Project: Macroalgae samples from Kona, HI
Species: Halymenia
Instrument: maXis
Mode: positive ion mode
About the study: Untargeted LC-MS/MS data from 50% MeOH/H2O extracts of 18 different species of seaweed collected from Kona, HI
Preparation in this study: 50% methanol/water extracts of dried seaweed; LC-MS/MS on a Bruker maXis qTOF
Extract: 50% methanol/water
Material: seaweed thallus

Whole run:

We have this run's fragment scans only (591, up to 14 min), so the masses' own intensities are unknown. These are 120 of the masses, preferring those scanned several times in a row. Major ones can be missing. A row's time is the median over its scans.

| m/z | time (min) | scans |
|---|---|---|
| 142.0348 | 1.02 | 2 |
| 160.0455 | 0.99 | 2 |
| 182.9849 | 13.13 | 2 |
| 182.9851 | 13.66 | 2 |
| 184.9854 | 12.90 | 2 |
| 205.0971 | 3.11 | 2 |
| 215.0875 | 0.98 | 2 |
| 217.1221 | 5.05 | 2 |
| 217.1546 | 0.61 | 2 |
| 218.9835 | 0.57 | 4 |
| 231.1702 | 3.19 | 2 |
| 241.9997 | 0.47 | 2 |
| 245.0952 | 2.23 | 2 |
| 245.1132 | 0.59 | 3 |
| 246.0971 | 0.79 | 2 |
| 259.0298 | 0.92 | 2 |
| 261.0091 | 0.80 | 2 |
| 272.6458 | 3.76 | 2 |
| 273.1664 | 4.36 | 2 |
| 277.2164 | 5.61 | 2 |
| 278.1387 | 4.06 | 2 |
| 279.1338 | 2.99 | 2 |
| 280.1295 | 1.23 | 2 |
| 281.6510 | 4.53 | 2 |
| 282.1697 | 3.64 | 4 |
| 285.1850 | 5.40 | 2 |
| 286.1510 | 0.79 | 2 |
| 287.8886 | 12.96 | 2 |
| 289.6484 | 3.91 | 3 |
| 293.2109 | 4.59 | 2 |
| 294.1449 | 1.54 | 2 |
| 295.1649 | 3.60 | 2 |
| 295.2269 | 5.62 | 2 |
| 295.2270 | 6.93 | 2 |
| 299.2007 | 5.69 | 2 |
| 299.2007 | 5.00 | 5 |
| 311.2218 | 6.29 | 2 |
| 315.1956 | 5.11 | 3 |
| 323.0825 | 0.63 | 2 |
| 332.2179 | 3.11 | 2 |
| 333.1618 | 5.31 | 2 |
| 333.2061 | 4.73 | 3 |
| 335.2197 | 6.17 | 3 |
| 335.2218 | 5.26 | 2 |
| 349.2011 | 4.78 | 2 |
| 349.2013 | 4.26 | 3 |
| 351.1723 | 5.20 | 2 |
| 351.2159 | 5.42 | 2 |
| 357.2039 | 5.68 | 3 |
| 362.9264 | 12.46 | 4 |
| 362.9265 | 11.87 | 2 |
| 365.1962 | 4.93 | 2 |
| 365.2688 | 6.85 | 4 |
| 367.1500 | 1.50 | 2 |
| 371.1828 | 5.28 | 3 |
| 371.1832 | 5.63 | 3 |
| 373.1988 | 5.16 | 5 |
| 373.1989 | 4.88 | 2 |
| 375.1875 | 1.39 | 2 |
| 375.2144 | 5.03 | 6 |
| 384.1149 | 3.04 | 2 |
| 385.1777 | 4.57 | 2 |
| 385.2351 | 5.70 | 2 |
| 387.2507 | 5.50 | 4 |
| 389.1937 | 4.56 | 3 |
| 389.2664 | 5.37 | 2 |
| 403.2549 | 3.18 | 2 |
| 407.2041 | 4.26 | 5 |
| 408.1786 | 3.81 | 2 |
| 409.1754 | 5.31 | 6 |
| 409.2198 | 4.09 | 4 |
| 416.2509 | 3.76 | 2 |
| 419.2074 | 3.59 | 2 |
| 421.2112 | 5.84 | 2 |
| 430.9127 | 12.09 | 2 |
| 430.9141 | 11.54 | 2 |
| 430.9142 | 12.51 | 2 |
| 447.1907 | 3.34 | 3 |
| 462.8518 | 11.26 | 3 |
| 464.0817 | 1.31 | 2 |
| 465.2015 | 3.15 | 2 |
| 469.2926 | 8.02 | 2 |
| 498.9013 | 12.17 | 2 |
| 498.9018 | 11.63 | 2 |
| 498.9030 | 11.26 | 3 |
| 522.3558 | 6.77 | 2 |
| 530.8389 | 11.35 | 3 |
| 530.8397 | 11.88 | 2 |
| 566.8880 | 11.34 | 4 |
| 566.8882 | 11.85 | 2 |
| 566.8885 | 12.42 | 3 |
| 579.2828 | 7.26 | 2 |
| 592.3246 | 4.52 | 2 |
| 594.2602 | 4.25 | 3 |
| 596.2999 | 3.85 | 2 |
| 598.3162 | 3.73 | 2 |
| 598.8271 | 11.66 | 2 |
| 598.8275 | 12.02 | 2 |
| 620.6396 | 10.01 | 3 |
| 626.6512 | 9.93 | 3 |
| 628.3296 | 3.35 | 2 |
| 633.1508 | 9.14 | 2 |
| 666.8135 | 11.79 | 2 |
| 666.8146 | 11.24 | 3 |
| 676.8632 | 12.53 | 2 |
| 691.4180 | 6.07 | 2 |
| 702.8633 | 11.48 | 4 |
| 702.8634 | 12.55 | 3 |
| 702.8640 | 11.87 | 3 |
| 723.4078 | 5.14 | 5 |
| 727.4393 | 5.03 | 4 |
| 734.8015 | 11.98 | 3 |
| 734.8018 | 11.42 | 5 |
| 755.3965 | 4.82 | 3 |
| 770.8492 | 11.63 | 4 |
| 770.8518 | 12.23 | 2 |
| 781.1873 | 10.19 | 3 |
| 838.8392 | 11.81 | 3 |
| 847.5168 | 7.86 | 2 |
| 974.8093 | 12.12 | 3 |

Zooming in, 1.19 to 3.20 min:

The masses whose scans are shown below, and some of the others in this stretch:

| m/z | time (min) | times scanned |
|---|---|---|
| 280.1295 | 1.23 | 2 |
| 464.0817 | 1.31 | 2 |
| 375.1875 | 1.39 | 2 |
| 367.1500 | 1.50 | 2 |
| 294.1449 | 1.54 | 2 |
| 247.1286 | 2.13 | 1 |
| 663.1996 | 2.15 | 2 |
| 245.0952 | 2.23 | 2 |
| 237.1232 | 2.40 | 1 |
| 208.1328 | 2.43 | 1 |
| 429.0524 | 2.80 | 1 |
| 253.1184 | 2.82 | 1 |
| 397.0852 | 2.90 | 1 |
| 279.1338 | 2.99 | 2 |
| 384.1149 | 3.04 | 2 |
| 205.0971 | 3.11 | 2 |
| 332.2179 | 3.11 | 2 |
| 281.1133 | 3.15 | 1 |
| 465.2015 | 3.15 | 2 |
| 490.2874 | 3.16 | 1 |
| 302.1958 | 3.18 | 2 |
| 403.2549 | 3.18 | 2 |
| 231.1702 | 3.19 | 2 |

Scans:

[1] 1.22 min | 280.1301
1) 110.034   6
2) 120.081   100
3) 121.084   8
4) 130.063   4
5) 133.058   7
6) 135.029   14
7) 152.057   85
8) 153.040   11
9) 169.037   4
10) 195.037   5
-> Peaks explained: 120.081 C8H10N+, 110.034 C4H4N3O+. [M+H]+ of C13H17N3O4; a weak lead is Phe-Asn, NC(=O)CC(NC(=O)C(N)Cc1ccccc1)C(=O)O or something close to it.

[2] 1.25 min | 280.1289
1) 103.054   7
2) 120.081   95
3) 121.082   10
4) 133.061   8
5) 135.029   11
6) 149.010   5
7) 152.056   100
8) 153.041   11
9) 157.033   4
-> Assigned ions: 133.061 C4H9N2O3+, 120.081 C8H10N+, 103.054 C8H7+. Ion formula C13H18N3O4+; adduct and structure open. Some main peaks are unassigned, so the spectrum may be mixed.

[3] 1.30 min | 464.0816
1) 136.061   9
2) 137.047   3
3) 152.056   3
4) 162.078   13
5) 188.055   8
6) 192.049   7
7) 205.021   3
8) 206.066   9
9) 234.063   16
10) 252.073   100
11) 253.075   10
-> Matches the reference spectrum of 2-[[9-[(2S,3S,4R,5R)-3,4-dihydroxy-5-(phosphonooxymethyl)oxolan-2-yl]purin-6-yl]amino]butanedioic acid. Formula C14H18N5O11P, ion [M+H]+, structure O=C(O)CC(Nc1ncnc2c1ncn2C1OC(COP(=O)(O)O)C(O)C1O)C(=O)O.

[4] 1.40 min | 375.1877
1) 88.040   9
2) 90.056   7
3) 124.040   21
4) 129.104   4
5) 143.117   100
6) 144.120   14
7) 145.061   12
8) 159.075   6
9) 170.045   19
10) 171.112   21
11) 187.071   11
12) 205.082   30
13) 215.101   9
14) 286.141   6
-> Assigned ions: 205.082 C7H13N2O5+, 143.117 C7H15N2O+. Likely formula C15H26N4O7 ([M+H]+, ion C15H27N4O7+). Likely class: Polypeptides.

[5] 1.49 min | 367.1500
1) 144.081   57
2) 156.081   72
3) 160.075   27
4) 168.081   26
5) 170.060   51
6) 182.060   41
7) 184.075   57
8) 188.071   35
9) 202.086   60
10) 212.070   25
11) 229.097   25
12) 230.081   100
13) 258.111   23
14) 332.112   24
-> Fragment formulas: 230.081 C13H12NO3+, 202.086 C12H12NO2+, 156.081 C11H10N+. Ion C17H23N2O7+; neutral C17H22N2O7, RDBE 8; structure open.

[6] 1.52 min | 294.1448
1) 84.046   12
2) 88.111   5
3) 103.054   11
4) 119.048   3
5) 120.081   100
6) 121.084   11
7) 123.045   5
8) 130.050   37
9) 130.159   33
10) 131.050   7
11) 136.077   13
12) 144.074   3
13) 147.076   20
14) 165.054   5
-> Assigned ions: 147.076 C5H11N2O3+, 136.077 C8H10NO+, 130.050 C5H8NO3+, 120.081 C8H10N+. Formula C14H19N3O4, ion [M+H]+. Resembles Phe-Gln (NC(=O)CCC(NC(=O)C(N)Cc1ccccc1)C(=O)O) but not peak for peak; possibly an isomer.

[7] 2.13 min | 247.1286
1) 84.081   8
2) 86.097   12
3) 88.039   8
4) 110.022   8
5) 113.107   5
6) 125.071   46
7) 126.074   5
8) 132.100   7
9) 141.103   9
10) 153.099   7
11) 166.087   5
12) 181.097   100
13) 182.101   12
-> Fragments: 181.097 C9H13N2O2+, 141.103 C7H13N2O+, 125.071 C6H9N2O+, 88.039 C3H6NO2+, 86.097 C5H12N+, 84.081 C5H10N+. [M+H]+ of C10H18N2O5; a weak lead is aspartylleucine, CC(C)CC(NC(=O)C(N)CC(=O)O)C(=O)O or something close to it.

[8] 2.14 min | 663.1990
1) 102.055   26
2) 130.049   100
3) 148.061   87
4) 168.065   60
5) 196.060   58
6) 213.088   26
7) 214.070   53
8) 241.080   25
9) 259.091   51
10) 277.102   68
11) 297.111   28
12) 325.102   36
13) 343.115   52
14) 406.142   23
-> Low-mass fragments fit 130.049 C5H8NO3+, 102.055 C4H8NO2+.

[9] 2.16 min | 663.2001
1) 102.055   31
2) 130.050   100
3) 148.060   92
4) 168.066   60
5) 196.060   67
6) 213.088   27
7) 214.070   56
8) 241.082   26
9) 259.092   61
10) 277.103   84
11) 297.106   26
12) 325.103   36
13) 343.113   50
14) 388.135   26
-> Low-mass fragments fit 168.066 C8H10NO3+, 130.050 C5H8NO3+, 102.055 C4H8NO2+.

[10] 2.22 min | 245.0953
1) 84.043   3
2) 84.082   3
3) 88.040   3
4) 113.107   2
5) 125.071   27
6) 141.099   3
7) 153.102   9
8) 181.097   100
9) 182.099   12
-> [M+H]+ of C10H16N2O3S; a weak lead is Cyclo(L-Pro-OMet), C[S+]([O-])CCC1NC(=O)C2CCCN2C1=O or something close to it. Likely class: Carboxylic acids and derivatives.

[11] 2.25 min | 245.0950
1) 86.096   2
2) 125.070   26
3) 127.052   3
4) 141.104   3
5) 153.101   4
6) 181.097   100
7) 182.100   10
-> [M+H]+ of C10H16N2O3S; a weak lead is Cyclo(L-Pro-OMet), C[S+]([O-])CCC1NC(=O)C2CCCN2C1=O or something close to it.

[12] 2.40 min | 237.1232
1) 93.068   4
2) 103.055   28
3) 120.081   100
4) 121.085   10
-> Tentative composition C12H17N2O3+. This spectrum alone may not be enough to confirm it.

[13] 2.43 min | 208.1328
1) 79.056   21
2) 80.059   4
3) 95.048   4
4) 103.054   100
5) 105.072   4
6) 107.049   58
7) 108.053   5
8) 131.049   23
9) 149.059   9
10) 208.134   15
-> Ion formula C12H18NO2+; adduct and structure open.

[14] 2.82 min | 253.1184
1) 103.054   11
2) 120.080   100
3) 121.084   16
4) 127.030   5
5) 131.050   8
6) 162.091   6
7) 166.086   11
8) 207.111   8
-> Fragments: 166.086 C9H12NO2+, 120.080 C8H10N+. [M+H]+ of C12H16N2O4; a weak lead is Ser-phe, NC(CO)C(=O)NC(Cc1ccccc1)C(=O)O or something close to it.

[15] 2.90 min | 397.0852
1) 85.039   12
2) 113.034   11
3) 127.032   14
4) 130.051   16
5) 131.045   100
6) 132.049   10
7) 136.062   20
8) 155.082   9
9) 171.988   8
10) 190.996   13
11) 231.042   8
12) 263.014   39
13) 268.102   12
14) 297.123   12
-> Low-mass fragments fit 113.034 C4H5N2O2+, 85.039 C3H5N2O+.

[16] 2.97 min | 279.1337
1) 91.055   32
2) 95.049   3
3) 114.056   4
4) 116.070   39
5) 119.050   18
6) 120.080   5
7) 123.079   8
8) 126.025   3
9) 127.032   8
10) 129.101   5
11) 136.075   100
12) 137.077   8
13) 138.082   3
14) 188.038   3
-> Fragment formulas: 136.075 C8H10NO+, 120.080 C8H10N+, 119.050 C8H7O+, 116.070 C5H10NO2+, 91.055 C7H7+. [M+H]+ of C14H18N2O4; a weak lead is tyrosyl-proline, NC(Cc1ccc(O)cc1)C(=O)N1CCCC1C(=O)O or something close to it. Likely class: Carboxylic acids and derivatives.

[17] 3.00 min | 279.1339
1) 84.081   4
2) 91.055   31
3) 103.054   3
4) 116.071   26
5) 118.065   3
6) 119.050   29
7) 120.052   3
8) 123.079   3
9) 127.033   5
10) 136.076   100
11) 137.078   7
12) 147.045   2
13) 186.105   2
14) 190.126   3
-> Assigned product ions: 136.076 C8H10NO+, 119.050 C8H7O+, 116.071 C5H10NO2+, 91.055 C7H7+. tyrosyl-proline, NC(Cc1ccc(O)cc1)C(=O)N1CCCC1C(=O)O or a close isomer (C14H18N2O4, [M+H]+). Likely class: Carboxylic acids and derivatives.

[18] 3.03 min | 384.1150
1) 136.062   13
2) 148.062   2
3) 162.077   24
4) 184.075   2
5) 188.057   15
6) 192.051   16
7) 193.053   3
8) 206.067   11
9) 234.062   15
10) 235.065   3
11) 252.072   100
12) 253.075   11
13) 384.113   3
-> Peaks explained: 188.057 C8H6N5O+, 148.062 C6H6N5+, 136.062 C5H6N5+. C14H17N5O8, seen as [M+H]+. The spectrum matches S-N6-succinyladenosine, O=C(O)CC(Nc1ncnc2c1ncn2C1OC(CO)C(O)C1O)C(=O)O (MSI level 2). Belongs to Nucleosides, nucleotides, and analogues > Purine nucleosides.

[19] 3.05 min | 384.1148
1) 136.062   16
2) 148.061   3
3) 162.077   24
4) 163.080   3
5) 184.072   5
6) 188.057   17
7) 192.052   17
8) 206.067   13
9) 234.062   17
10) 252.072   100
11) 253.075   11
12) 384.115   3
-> Assigned ions: 234.062 C9H8N5O3+, 192.052 C7H6N5O2+, 188.057 C8H6N5O+, 162.077 C7H8N5+. Neutral formula C14H17N5O8 ([M+H]+); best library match S-N6-succinyladenosine, SMILES O=C(O)CC(Nc1ncnc2c1ncn2C1OC(CO)C(O)C1O)C(=O)O. Compound class: Nucleosides, nucleotides, and analogues > Purine nucleosides.

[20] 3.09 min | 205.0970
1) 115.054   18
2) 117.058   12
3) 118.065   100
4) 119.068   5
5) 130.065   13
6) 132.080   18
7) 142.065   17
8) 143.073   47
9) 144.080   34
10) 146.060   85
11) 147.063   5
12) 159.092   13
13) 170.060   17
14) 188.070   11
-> Assigned ions: 146.060 C9H8NO+, 144.080 C10H10N+, 118.065 C8H8N+, 115.054 C9H7+. Tryptophan, C11H12N2O2, [M+H]+, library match (level 2). SMILES NC(Cc1c[nH]c2ccccc12)C(=O)O

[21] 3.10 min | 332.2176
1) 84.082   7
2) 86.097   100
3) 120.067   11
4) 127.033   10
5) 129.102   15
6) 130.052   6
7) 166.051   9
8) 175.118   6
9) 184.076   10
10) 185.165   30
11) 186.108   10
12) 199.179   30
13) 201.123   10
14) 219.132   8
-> Assigned product ions: 185.165 C10H21N2O+, 129.102 C6H13N2O+, 86.097 C5H12N+. Tentative composition C15H30N3O5+.
Chance of each structure for C15H29N3O5 [M+H]+:
Ile-Leu-Ser, CCC(C)C(N)C(=O)NC(CC(C)C)C(=O)NC(CO)C(=O)O 0.10
Ile-Ile-Ser, CCC(C)C(N)C(=O)NC(C(=O)NC(CO)C(=O)O)C(C)CC 0.09
Leu-Ile-Ser, CCC(C)C(NC(=O)C(N)CC(C)C)C(=O)NC(CO)C(=O)O 0.08
Leu-Leu-Ser, CC(C)CC(N)C(=O)NC(CC(C)C)C(=O)NC(CO)C(=O)O 0.08
Leu-Ser-Leu, CC(C)CC(N)C(=O)NC(CO)C(=O)NC(CC(C)C)C(=O)O 0.06
none of these 0.59

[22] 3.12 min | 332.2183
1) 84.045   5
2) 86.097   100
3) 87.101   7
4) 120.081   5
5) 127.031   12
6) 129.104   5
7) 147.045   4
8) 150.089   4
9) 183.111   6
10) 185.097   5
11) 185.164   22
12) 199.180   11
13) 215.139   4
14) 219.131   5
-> Ion formula C15H30N3O5+; adduct and structure open.
Chance of each structure for C15H29N3O5 [M+H]+:
Leu-Leu-Ser, CC(C)CC(N)C(=O)NC(CC(C)C)C(=O)NC(CO)C(=O)O 0.08
Marimastat, CNC(=O)C(NC(=O)C(CC(C)C)C(O)C(=O)NO)C(C)(C)C 0.06
Leu-Val-Thr, CC(C)CC(N)C(=O)NC(C(=O)NC(C(=O)O)C(C)O)C(C)C 0.06
Leu-Ile-Ser, CCC(C)C(NC(=O)C(N)CC(C)C)C(=O)NC(CO)C(=O)O 0.05
Ile-Leu-Ser, CCC(C)C(N)C(=O)NC(CC(C)C)C(=O)NC(CO)C(=O)O 0.05
none of these 0.70

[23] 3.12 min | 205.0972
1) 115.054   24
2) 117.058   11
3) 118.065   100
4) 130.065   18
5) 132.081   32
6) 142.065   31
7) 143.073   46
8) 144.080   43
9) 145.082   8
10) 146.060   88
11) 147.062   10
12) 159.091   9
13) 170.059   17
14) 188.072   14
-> Assigned ions: 146.060 C9H8NO+, 144.080 C10H10N+, 132.081 C9H10N+, 118.065 C8H8N+. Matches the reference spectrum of Tryptophan. Formula C11H12N2O2, ion [M+H]+, structure c1(CC(N)C(=O)O)c[nH]c2ccccc12.

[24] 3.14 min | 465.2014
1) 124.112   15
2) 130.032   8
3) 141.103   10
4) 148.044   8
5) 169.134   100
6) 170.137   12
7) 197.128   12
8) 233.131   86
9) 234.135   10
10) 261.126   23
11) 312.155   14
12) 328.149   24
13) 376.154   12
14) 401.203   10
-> Peaks explained: 328.149 C14H22N3O6+, 312.155 C14H22N3O5+, 261.126 C11H21N2O3S+, 233.131 C10H21N2O2S+, 169.134 C9H17N2O+, 124.112 C8H14N+. Likely formula C18H32N4O8S ([M+H]+, ion C18H33N4O8S+). Likely class: Polypeptides.

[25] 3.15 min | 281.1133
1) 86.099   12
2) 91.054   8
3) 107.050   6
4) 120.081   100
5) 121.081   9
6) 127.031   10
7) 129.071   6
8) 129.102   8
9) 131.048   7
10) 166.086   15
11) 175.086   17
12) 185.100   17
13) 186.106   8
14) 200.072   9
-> Assigned ions: 200.072 C12H10NO2+, 175.086 C10H11N2O+, 166.086 C9H12NO2+, 120.081 C8H10N+. Asp-Phe, NC(CC(=O)O)C(=O)NC(Cc1ccccc1)C(=O)O or a close isomer (C13H16N2O5, [M+H]+).

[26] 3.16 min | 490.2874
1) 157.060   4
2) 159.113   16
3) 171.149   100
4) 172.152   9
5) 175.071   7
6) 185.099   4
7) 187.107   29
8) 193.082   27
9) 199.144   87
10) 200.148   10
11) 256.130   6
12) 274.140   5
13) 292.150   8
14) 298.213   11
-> Tentative composition C21H40N5O8+. This spectrum alone may not be enough to confirm it.

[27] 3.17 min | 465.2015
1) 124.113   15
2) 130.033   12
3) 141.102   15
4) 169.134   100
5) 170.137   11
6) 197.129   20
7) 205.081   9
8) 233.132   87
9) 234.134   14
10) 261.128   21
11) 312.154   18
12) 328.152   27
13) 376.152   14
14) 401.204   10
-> Assigned product ions: 261.128 C11H21N2O3S+, 169.134 C9H17N2O+. Likely formula C18H32N4O8S ([M+H]+, ion C18H33N4O8S+). Likely class: Polypeptides.

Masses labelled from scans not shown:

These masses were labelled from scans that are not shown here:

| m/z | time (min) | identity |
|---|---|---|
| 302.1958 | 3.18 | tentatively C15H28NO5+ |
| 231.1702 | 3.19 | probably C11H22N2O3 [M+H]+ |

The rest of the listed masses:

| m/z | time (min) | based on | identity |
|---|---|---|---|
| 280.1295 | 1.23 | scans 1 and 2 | tentatively Phe-Asn or an isomer, C13H17N3O4 [M+H]+ |
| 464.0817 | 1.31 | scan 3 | putatively 2-[[9-[(2S,3S,4R,5R)-3,4-dihydroxy-5-(phosphonooxymethyl)oxolan-2-yl]purin-6-yl]amino]butanedioic acid, C14H18N5O11P [M+H]+ |
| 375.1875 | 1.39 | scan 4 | probably C15H26N4O7 [M+H]+ |
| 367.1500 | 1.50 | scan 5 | C17H23N2O7+ |
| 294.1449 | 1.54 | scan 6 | tentatively Phe-Gln or an isomer, C14H19N3O4 [M+H]+ |
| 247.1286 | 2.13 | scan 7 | tentatively aspartylleucine or an isomer, C10H18N2O5 [M+H]+ |
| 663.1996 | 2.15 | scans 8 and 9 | unassigned |
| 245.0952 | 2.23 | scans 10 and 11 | tentatively Cyclo(L-Pro-OMet) or an isomer, C10H16N2O3S [M+H]+ |
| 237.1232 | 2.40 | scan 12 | tentatively C12H17N2O3+ |
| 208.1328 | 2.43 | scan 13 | C12H18NO2+ |
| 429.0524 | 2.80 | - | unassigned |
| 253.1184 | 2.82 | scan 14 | tentatively Ser-phe or an isomer, C12H16N2O4 [M+H]+ |
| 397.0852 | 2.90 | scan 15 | unassigned |
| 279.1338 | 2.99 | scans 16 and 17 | tyrosyl-proline or an isomer, C14H18N2O4 [M+H]+ |
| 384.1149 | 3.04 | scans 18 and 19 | putatively S-N6-succinyladenosine, C14H17N5O8 [M+H]+ |
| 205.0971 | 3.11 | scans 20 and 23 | putatively Tryptophan, C11H12N2O2 [M+H]+ |
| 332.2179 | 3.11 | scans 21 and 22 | tentatively C15H30N3O5+ |
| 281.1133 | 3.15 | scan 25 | Asp-Phe or an isomer, C13H16N2O5 [M+H]+ |
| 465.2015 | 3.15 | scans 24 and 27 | probably C18H32N4O8S [M+H]+ |
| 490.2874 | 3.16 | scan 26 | tentatively C21H40N5O8+ |
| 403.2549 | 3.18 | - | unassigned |